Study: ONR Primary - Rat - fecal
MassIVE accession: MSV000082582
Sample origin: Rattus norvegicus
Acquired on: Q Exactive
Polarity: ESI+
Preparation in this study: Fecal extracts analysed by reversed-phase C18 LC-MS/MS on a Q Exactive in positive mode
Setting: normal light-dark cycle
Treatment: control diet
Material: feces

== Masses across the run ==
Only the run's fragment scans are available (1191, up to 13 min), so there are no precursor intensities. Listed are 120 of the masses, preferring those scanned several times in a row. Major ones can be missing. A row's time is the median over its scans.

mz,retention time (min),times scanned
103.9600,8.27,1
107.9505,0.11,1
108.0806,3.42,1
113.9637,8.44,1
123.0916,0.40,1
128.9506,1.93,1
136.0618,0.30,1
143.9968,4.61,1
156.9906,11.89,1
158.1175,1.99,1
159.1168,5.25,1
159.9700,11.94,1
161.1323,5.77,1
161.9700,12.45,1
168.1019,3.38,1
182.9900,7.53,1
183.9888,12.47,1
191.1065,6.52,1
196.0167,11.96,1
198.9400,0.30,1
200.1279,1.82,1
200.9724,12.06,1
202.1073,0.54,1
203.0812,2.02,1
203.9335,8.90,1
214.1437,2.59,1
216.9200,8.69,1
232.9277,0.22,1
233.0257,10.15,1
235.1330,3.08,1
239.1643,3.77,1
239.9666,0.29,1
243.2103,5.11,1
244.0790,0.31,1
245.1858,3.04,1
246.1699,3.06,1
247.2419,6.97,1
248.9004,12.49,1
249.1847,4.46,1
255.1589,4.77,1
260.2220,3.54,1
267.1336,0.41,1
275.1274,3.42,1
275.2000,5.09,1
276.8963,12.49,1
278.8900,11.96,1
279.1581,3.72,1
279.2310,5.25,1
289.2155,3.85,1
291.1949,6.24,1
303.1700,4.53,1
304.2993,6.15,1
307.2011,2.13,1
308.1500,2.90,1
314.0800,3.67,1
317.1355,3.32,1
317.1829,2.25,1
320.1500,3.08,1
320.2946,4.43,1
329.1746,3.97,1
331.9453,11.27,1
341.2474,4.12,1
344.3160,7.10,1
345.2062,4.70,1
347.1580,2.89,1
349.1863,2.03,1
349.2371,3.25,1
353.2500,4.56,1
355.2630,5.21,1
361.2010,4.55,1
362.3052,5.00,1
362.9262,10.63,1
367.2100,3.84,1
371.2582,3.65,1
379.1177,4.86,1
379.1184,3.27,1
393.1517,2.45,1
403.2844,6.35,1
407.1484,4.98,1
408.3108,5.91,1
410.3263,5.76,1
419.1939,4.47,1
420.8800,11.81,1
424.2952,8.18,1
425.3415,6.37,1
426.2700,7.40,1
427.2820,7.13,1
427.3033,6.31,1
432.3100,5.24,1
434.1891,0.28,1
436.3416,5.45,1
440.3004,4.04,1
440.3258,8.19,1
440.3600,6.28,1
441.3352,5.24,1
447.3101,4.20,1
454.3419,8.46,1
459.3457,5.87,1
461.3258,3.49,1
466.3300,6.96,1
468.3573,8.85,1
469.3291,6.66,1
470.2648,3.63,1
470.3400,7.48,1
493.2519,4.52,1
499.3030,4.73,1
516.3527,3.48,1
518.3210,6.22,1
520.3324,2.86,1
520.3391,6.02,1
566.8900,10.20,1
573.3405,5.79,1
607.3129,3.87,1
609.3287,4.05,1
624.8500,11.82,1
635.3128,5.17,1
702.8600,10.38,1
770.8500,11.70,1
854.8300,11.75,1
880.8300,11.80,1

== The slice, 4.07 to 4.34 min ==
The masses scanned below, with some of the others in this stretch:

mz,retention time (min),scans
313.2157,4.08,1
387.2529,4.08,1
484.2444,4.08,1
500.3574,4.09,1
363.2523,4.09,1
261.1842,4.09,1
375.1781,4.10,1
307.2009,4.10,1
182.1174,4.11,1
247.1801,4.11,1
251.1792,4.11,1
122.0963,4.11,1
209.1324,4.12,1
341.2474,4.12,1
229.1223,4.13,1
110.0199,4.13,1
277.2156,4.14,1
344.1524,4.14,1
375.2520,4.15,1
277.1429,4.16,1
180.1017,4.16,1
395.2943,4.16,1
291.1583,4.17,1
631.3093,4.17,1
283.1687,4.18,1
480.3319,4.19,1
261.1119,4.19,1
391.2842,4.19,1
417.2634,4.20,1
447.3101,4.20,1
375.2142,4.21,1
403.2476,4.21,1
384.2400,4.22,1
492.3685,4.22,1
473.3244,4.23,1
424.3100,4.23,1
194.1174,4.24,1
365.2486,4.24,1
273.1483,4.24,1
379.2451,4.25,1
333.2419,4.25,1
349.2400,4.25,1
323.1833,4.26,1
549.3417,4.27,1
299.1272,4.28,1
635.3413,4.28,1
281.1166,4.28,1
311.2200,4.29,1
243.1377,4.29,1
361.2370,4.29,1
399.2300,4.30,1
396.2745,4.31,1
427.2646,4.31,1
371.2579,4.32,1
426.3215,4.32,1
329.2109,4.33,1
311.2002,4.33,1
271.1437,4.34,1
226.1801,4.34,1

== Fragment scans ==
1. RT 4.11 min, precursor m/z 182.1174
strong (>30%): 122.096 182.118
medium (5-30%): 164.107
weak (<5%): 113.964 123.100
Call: Composition C10H16NO2+; not identified further.
Peak assignments:
m/z 182.118 C10H16NO2+ (precursor)
m/z 164.107 C10H14NO+ (loss of H2O)
m/z 122.096 C8H12N+ (loss of C2H4O2)

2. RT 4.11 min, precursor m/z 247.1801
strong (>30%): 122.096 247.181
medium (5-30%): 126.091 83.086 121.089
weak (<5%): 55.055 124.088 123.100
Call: Composition C15H23N2O+; not identified further.
Peak assignments:
m/z 247.181 C15H23N2O+ (precursor)
m/z 126.091 C7H12NO+
m/z 122.096 C8H12N+
m/z 83.086 C6H11+
m/z 55.055 C4H7+

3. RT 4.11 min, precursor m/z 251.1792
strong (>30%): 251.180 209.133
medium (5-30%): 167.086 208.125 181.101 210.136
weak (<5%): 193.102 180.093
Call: Composition C19H23+; not identified further.
Peak assignments:
m/z 251.180 C19H23+ (precursor)
m/z 209.133 C16H17+ (loss of C3H6)
m/z 208.125 C16H16+•
m/z 181.101 C14H13+ (loss of C5H10)
m/z 167.086 C13H11+ (loss of C6H12)

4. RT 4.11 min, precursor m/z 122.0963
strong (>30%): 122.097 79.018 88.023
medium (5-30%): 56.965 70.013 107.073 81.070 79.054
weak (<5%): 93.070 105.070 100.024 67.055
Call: C8H12N+; most likely C8H11N as [M+H]+. No structure assigned. Much of the strong signal is not assigned to this ion.

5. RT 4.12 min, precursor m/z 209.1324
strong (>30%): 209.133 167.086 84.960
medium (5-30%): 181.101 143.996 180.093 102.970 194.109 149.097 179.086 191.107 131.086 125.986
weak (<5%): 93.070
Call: Tentative composition C16H17+.
Peak assignments:
m/z 209.133 C16H17+ (precursor)
m/z 194.109 C15H14+•
m/z 181.101 C14H13+ (loss of C2H4)
m/z 180.093 C14H12+•
m/z 179.086 C14H11+ (loss of C2H6)
m/z 167.086 C13H11+ (loss of C3H6)
m/z 131.086 C10H11+ (loss of C6H6)
m/z 93.070 C7H9+

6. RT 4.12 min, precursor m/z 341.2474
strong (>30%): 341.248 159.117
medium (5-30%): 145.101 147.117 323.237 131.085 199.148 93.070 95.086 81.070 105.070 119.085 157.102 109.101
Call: Composition C23H33O2+; not identified further. Class: Steroids and steroid derivatives.
Peak assignments:
m/z 341.248 C23H33O2+ (precursor)
m/z 323.237 C23H31O+ (loss of H2O)
m/z 199.148 C15H19+
m/z 159.117 C12H15+
m/z 157.102 C12H13+
m/z 147.117 C11H15+
m/z 145.101 C11H13+
m/z 131.085 C10H11+
m/z 119.085 C9H11+
m/z 109.101 C8H13+
m/z 105.070 C8H9+
m/z 95.086 C7H11+
m/z 93.070 C7H9+
m/z 81.070 C6H9+

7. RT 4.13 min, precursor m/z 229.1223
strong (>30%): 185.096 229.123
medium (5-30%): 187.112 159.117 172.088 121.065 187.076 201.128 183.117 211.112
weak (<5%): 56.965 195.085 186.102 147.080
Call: Composition C15H17O2+; not identified further.
Peak assignments:
m/z 229.123 C15H17O2+ (precursor)
m/z 211.112 C15H15O+ (loss of H2O)
m/z 201.128 C14H17O+ (loss of CO)
m/z 187.112 C13H15O+ (loss of C2H2O)
m/z 187.076 C12H11O2+ (loss of C3H6)
m/z 185.096 C13H13O+ (loss of C2H4O)
m/z 183.117 C14H15+ (loss of CH2O2)
m/z 172.088 C12H12O+•
m/z 159.117 C12H15+ (loss of C3H2O2)
m/z 121.065 C8H9O+

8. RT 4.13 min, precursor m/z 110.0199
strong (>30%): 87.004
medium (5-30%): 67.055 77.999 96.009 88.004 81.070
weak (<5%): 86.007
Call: No formula scored well. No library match.

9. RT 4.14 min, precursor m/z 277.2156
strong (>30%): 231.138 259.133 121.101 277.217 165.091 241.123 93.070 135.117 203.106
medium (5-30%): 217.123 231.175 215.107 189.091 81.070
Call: Composition C18H29O2+; not identified further.

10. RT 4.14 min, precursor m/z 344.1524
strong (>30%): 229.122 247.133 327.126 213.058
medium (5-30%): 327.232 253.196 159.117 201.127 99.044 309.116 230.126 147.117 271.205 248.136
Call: C16H26NO5S+; most likely C16H22O5S as [M+NH4]+. No structure assigned.
Peak assignments:
m/z 327.126 C16H23O5S+ (loss of NH3)
m/z 309.116 C16H21O4S+ (loss of H2O + NH3)
m/z 247.133 C15H19O3+
m/z 229.122 C15H17O2+
m/z 213.058 C10H13O3S+
m/z 201.127 C14H17O+
m/z 159.117 C12H15+
m/z 147.117 C11H15+
m/z 99.044 C5H7O2+

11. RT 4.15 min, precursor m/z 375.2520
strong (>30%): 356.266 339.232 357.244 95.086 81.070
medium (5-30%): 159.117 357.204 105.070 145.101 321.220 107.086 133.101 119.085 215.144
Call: Composition C23H35O4+; not identified further.
Peak assignments:
m/z 357.244 C23H33O3+ (loss of H2O)
m/z 339.232 C23H31O2+ (loss of 2 H2O)
m/z 321.220 C23H29O+ (loss of 3 H2O)
m/z 215.144 C15H19O+
m/z 159.117 C12H15+
m/z 145.101 C11H13+
m/z 133.101 C10H13+
m/z 119.085 C9H11+
m/z 107.086 C8H11+
m/z 105.070 C8H9+
m/z 95.086 C7H11+
m/z 81.070 C6H9+

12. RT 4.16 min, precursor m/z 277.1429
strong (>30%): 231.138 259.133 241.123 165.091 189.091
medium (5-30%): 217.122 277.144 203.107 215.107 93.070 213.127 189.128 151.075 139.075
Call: Composition C16H21O4+; not identified further.
Peak assignments:
m/z 277.144 C16H21O4+ (precursor)
m/z 259.133 C16H19O3+ (loss of H2O)
m/z 241.123 C16H17O2+ (loss of 2 H2O)
m/z 231.138 C15H19O2+ (loss of CH2O2)
m/z 217.122 C14H17O2+ (loss of C2H4O2)
m/z 215.107 C14H15O2+ (loss of C2H6O2)
m/z 213.127 C15H17O+ (loss of CH2O2 + H2O)
m/z 203.107 C13H15O2+ (loss of C3H6O2)
m/z 189.128 C13H17O+ (loss of C3H4O3)
m/z 189.091 C12H13O2+ (loss of C4H8O2)
m/z 165.091 C10H13O2+
m/z 151.075 C9H11O2+
m/z 139.075 C8H11O2+
m/z 93.070 C7H9+

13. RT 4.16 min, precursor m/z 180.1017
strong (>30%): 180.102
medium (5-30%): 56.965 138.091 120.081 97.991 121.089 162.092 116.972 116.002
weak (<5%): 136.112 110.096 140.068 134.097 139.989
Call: Composition C10H14NO2+; not identified further. A better scan would help confirm this.

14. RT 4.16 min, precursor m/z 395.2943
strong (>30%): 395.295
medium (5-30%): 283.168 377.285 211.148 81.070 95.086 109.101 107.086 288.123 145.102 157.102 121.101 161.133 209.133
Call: Composition C27H39O2+; not identified further. Class: Steroids and steroid derivatives.
Ranked candidates for C27H40O3 [M+H-H2O]+:
Calcipotriol, C=C1C(=CC=C2CCCC3(C)C2CCC3C(C)C=CC(O)C2CC2)CC(O)CC1O: 18%
not listed: 82%
Peak assignments:
m/z 395.295 C27H39O2+ (precursor)
m/z 377.285 C27H37O+ (loss of H2O)
m/z 283.168 C19H23O2+
m/z 211.148 C16H19+
m/z 209.133 C16H17+
m/z 161.133 C12H17+
m/z 157.102 C12H13+
m/z 145.102 C11H13+
m/z 121.101 C9H13+
m/z 109.101 C8H13+
m/z 107.086 C8H11+
m/z 95.086 C7H11+
m/z 81.070 C6H9+

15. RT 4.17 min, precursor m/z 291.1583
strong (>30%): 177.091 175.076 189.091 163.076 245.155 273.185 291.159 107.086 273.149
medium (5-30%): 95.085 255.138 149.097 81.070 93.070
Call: Composition C17H23O4+; not identified further.
Peak assignments:
m/z 291.159 C17H23O4+ (precursor)
m/z 273.149 C17H21O3+ (loss of H2O)
m/z 255.138 C17H19O2+ (loss of 2 H2O)
m/z 245.155 C16H21O2+ (loss of CH2O2)
m/z 189.091 C12H13O2+
m/z 177.091 C11H13O2+
m/z 175.076 C11H11O2+
m/z 163.076 C10H11O2+
m/z 149.097 C10H13O+
m/z 107.086 C8H11+
m/z 95.085 C7H11+
m/z 93.070 C7H9+
m/z 81.070 C6H9+

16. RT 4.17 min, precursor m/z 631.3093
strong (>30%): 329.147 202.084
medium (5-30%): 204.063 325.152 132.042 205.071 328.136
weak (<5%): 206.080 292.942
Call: Tentative composition C33H44N4NaO7+.
Ranked candidates for C33H44N4O7 [M+Na]+:
CCC1=C(C)C(Cc2[nH]c(Cc3[nH]c(CC4NC(=O)C(C)=C4CCO)c(C)c3CCC(=O)O)c(CCC(=O)O)c2C)NC1=O: 25%
not listed: 75%
Peak assignments:
m/z 204.063 C9H11NNaO3+
m/z 202.084 C10H13NNaO2+
m/z 132.042 C6H7NNaO+

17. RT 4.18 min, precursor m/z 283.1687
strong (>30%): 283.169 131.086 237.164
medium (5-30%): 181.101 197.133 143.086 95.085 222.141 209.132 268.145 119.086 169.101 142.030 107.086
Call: Composition C19H23O2+; not identified further.
Peak assignments:
m/z 283.169 C19H23O2+ (precursor)
m/z 268.145 C18H20O2+•
m/z 237.164 C18H21+ (loss of CH2O2)
m/z 222.141 C17H18+•
m/z 197.133 C15H17+ (loss of C4H6O2)
m/z 181.101 C14H13+
m/z 169.101 C13H13+
m/z 143.086 C11H11+
m/z 131.086 C10H11+
m/z 119.086 C9H11+
m/z 107.086 C8H11+
m/z 95.085 C7H11+

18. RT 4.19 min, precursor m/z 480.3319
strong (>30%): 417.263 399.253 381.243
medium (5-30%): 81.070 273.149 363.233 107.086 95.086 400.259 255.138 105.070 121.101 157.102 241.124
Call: C27H46NO6+; most likely C27H42O6 as [M+NH4]+. No structure assigned.
Peak assignments:
m/z 417.263 C25H37O5+
m/z 399.253 C25H35O4+
m/z 381.243 C25H33O3+
m/z 363.233 C25H31O2+
m/z 255.138 C17H19O2+
m/z 241.124 C16H17O2+
m/z 157.102 C12H13+
m/z 121.101 C9H13+
m/z 107.086 C8H11+
m/z 105.070 C8H9+
m/z 95.086 C7H11+
m/z 81.070 C6H9+

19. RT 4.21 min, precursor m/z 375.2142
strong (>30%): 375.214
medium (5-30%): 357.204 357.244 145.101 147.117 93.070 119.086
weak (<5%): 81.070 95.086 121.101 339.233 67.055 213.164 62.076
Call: [M+Na]+ of C20H32O5; a weak lead is PGI2, CCCCCC(O)C=CC1C(O)CC2OC(=CCCCC(=O)O)CC21 or something close to it.
Ranked candidates for C20H32O5 [M+Na]+:
PGI2, CCCCCC(O)C=CC1C(O)CC2OC(=CCCCC(=O)O)CC21: 44%
Prostaglandin H2, CCCCCC(O)C=CC1C2CC(OO2)C1CC=CCCCC(=O)O: 12%
Grayanotoxin II, C=C1C2CCC3C(O)C2(CC(O)C2(O)C1CC(O)C2(C)C)CC3(C)O: 8%
Thromboxane A2, CCCCCC(O)C=CC1OC2CC(O2)C1CC=CCCCC(=O)O: 8%
not listed: 28%
Peak assignments:
m/z 375.214 C20H32NaO5+ (precursor)
m/z 357.204 C20H30NaO4+ (loss of H2O)
m/z 213.164 C16H21+
m/z 147.117 C11H15+
m/z 145.101 C11H13+
m/z 121.101 C9H13+
m/z 119.086 C9H11+
m/z 95.086 C7H11+
m/z 93.070 C7H9+
m/z 81.070 C6H9+
m/z 67.055 C5H7+

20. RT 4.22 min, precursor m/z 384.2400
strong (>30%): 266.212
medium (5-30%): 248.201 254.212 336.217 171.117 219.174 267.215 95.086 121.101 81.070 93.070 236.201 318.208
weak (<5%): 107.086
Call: Tentative composition C20H34NO6+.
Peak assignments:
m/z 336.217 C19H30NO4+ (loss of CH4O2)
m/z 318.208 C19H28NO3+
m/z 266.212 C16H28NO2+
m/z 254.212 C15H28NO2+
m/z 248.201 C16H26NO+
m/z 236.201 C15H26NO+
m/z 219.174 C15H23O+
m/z 171.117 C13H15+
m/z 121.101 C9H13+
m/z 107.086 C8H11+
m/z 95.086 C7H11+
m/z 93.070 C7H9+
m/z 81.070 C6H9+

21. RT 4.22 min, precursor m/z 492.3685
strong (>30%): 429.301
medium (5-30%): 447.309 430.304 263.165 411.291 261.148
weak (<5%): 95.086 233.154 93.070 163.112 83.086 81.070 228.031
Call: Composition C29H50NO5+; not identified further. A better scan would help confirm this.
Peak assignments:
m/z 447.309 C27H43O5+ (loss of C2H7N)
m/z 429.301 C27H41O4+
m/z 411.291 C27H39O3+
m/z 263.165 C16H23O3+
m/z 261.148 C16H21O3+
m/z 233.154 C15H21O2+
m/z 95.086 C7H11+

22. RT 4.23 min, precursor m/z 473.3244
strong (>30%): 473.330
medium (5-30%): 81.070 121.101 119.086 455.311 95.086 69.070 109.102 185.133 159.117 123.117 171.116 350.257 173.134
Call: Small ions: 159.117 C12H15+, 123.117 C9H15+, 121.101 C9H13+, 119.086 C9H11+, 109.102 C8H13+, 95.086 C7H11+, 81.070 C6H9+, 69.070 C5H9+. Candidate ion formulas, none certain: C24H45N2O7+ 0.17. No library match.

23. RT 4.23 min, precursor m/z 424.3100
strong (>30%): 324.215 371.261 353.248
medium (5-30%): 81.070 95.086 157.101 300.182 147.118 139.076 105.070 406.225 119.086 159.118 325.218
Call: Small ions: 159.118 C12H15+, 157.101 C12H13+, 147.118 C11H15+, 119.086 C9H11+, 105.070 C8H9+, 95.086 C7H11+, 81.070 C6H9+. No formula scored well. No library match.

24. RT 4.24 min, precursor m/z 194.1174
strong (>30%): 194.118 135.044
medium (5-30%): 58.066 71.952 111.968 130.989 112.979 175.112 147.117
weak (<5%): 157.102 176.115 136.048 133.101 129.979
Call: C11H16NO2+; most likely C11H16NO2 as [M]+. No structure assigned.
Ranked candidates for C11H16NO2 [M]+:
(4-carboxyphenyl)methyl-trimethylazanium, C[N+](C)(C)Cc1ccc(C(=O)O)cc1: 48%
(3-carboxyphenyl)methyl-trimethylazanium, C[N+](C)(C)Cc1cccc(C(=O)O)c1: 3%
not listed: 49%
Peak assignments:
m/z 194.118 C11H16NO2+ (precursor)
m/z 135.044 C8H7O2+ (loss of C3H9N)
m/z 133.101 C10H13+ (loss of CH3NO2)
m/z 58.066 C3H8N+

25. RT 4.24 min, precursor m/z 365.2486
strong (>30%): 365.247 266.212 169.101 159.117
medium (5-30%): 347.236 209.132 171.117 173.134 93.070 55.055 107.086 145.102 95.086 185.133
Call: Small ions: 171.117 C13H15+, 169.101 C13H13+, 159.117 C12H15+, 145.102 C11H13+, 107.086 C8H11+, 95.086 C7H11+, 93.070 C7H9+, 55.055 C4H7+. No formula scored well. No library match.

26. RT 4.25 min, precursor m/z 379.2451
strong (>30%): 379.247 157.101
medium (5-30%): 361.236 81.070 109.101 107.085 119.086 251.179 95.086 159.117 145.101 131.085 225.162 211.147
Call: Tentative composition C20H36NaO5+.
Ranked candidates for C20H36O5 [M+Na]+:
Lagochilin, CC1CCC2C(C)(CO)C(O)CCC2(C)C12CCC(CO)(CCO)O2: 15%
not listed: 85%
Peak assignments:
m/z 379.247 C20H36NaO5+ (precursor)
m/z 361.236 C20H34NaO4+ (loss of H2O)
m/z 251.179 C19H23+
m/z 159.117 C12H15+
m/z 157.101 C12H13+
m/z 145.101 C11H13+
m/z 131.085 C10H11+
m/z 119.086 C9H11+
m/z 109.101 C8H13+
m/z 107.085 C8H11+
m/z 95.086 C7H11+
m/z 81.070 C6H9+

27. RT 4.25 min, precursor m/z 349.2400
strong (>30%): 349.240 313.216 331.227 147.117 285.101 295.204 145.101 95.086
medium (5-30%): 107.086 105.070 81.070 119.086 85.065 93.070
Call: Small ions: 147.117 C11H15+, 145.101 C11H13+, 119.086 C9H11+, 107.086 C8H11+, 105.070 C8H9+, 95.086 C7H11+, 93.070 C7H9+, 85.065 C5H9O+, 81.070 C6H9+. No formula scored well. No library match.

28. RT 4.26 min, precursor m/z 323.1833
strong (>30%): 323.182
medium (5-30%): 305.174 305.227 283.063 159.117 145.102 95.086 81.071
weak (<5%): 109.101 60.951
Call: Tentative composition C16H28NaO5+.
Peak assignments:
m/z 323.182 C16H28NaO5+ (precursor)
m/z 305.174 C16H26NaO4+ (loss of H2O)
m/z 159.117 C12H15+
m/z 145.102 C11H13+
m/z 109.101 C8H13+
m/z 95.086 C7H11+
m/z 81.071 C6H9+

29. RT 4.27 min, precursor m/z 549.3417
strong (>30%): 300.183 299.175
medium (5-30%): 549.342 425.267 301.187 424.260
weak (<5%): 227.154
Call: Tentative composition C32H45N4O4+. Class: Tetrapyrroles and derivatives. A better scan would help confirm this.
Peak assignments:
m/z 549.342 C32H45N4O4+ (precursor)
m/z 424.260 C25H34N3O3+
m/z 300.183 C18H24N2O2+•
m/z 299.175 C18H23N2O2+

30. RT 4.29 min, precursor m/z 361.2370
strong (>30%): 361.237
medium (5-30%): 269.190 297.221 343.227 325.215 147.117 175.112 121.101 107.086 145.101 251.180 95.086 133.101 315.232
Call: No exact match. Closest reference: a known compound, CC1(C(=O)O)CCCC2(C)C1CCC13CC(CCC21)C1(CO)OC31 ([M+H-H2O]+ 317.2111), shifted by +44.0262 (+C2H4O). That gives C22H33O4+. The link is tentative.
Peak assignments:
m/z 361.237 C22H33O4+ (precursor)
m/z 343.227 C22H31O3+ (loss of H2O)
m/z 325.215 C22H29O2+ (loss of 2 H2O)
m/z 315.232 C21H31O2+ (loss of CH2O2)
m/z 297.221 C21H29O+ (loss of CH2O2 + H2O)
m/z 269.190 C19H25O+ (loss of C3H8O3)
m/z 175.112 C12H15O+
m/z 147.117 C11H15+
m/z 145.101 C11H13+
m/z 133.101 C10H13+
m/z 121.101 C9H13+
m/z 107.086 C8H11+
m/z 95.086 C7H11+

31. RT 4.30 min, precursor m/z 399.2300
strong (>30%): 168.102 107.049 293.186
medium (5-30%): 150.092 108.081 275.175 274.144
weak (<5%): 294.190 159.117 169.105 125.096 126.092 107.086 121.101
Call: C23H31N2O4+; most likely C23H30N2O4 as [M+H]+. No structure assigned.
Peak assignments:
m/z 293.186 C16H25N2O3+
m/z 275.175 C16H23N2O2+
m/z 274.144 C16H20NO3+
m/z 168.102 C9H14NO2+
m/z 150.092 C9H12NO+
m/z 108.081 C7H10N+
m/z 107.049 C7H7O+

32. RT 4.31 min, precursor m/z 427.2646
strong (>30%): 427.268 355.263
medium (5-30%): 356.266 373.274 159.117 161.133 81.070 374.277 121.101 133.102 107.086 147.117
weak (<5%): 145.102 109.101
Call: Small ions: 161.133 C12H17+, 159.117 C12H15+, 147.117 C11H15+, 145.102 C11H13+, 133.102 C10H13+, 121.101 C9H13+, 109.101 C8H13+, 107.086 C8H11+, 81.070 C6H9+. No formula scored well. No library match.

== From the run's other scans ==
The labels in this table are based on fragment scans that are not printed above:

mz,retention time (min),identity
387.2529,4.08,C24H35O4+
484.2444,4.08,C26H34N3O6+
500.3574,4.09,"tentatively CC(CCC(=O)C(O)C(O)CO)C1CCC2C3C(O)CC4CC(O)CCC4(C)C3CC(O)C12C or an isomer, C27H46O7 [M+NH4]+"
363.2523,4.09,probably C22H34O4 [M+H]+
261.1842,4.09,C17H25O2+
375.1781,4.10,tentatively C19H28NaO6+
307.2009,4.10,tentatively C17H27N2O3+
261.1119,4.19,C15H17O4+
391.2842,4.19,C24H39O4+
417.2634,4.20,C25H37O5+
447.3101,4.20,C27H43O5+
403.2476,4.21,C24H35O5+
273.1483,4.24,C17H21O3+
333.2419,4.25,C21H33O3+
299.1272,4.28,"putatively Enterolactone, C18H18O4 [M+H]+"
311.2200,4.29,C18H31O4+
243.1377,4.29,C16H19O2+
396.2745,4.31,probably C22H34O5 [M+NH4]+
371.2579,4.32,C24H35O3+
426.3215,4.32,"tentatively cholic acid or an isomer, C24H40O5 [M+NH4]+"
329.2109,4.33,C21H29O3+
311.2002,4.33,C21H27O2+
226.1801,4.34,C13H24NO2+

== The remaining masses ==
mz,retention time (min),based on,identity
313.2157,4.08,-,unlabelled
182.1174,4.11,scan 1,C10H16NO2+
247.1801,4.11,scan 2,C15H23N2O+
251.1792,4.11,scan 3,C19H23+
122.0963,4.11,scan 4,probably C8H11N [M+H]+ (the spectrum may be mixed)
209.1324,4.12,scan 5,tentatively C16H17+
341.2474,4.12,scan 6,C23H33O2+
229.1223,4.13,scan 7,C15H17O2+
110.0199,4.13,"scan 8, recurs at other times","unlabelled (perhaps background, or a peak's tail)"
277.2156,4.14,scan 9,probably C18H29O2+
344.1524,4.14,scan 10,probably C16H22O5S [M+NH4]+
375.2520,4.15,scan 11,C23H35O4+
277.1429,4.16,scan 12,C16H21O4+
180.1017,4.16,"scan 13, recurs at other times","probably C10H14NO2+ (perhaps background, or a peak's tail)"
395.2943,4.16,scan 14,C27H39O2+
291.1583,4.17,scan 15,C17H23O4+
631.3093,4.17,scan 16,tentatively C33H44N4NaO7+
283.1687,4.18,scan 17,C19H23O2+
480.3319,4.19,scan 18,probably C27H42O6 [M+NH4]+
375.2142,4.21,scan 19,"tentatively PGI2 or an isomer, C20H32O5 [M+Na]+"
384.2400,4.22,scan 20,tentatively C20H34NO6+
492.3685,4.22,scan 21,probably C29H50NO5+
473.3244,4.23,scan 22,unlabelled
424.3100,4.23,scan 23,unlabelled
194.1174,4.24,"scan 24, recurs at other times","probably C11H16NO2 [M]+ (perhaps background, or a peak's tail)"
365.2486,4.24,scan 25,unlabelled
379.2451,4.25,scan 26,tentatively C20H36NaO5+
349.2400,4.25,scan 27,unlabelled
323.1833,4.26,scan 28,tentatively C16H28NaO5+
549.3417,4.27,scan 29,tentatively C32H45N4O4+
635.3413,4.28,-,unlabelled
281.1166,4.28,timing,probably [M+H-H2O]+ of the molecule that gives 299.1272 (putatively Enterolactone)
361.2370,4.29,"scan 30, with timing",probably [M+H-H2O]+ of the molecule that gives 396.2745 (C22H34O5)
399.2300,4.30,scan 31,probably C23H30N2O4 [M+H]+
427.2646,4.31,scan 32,unlabelled
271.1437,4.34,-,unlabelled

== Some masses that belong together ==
- At 4.28 min, 2 masses probably come from one molecule, putatively Enterolactone (C18H18O4): 299.1272 [M+H]+ and 281.1166 [M+H-H2O]+.
- At 4.31 min, 2 masses probably come from one molecule, C22H34O5: 396.2745 [M+NH4]+ and 361.2370 [M+H-H2O]+.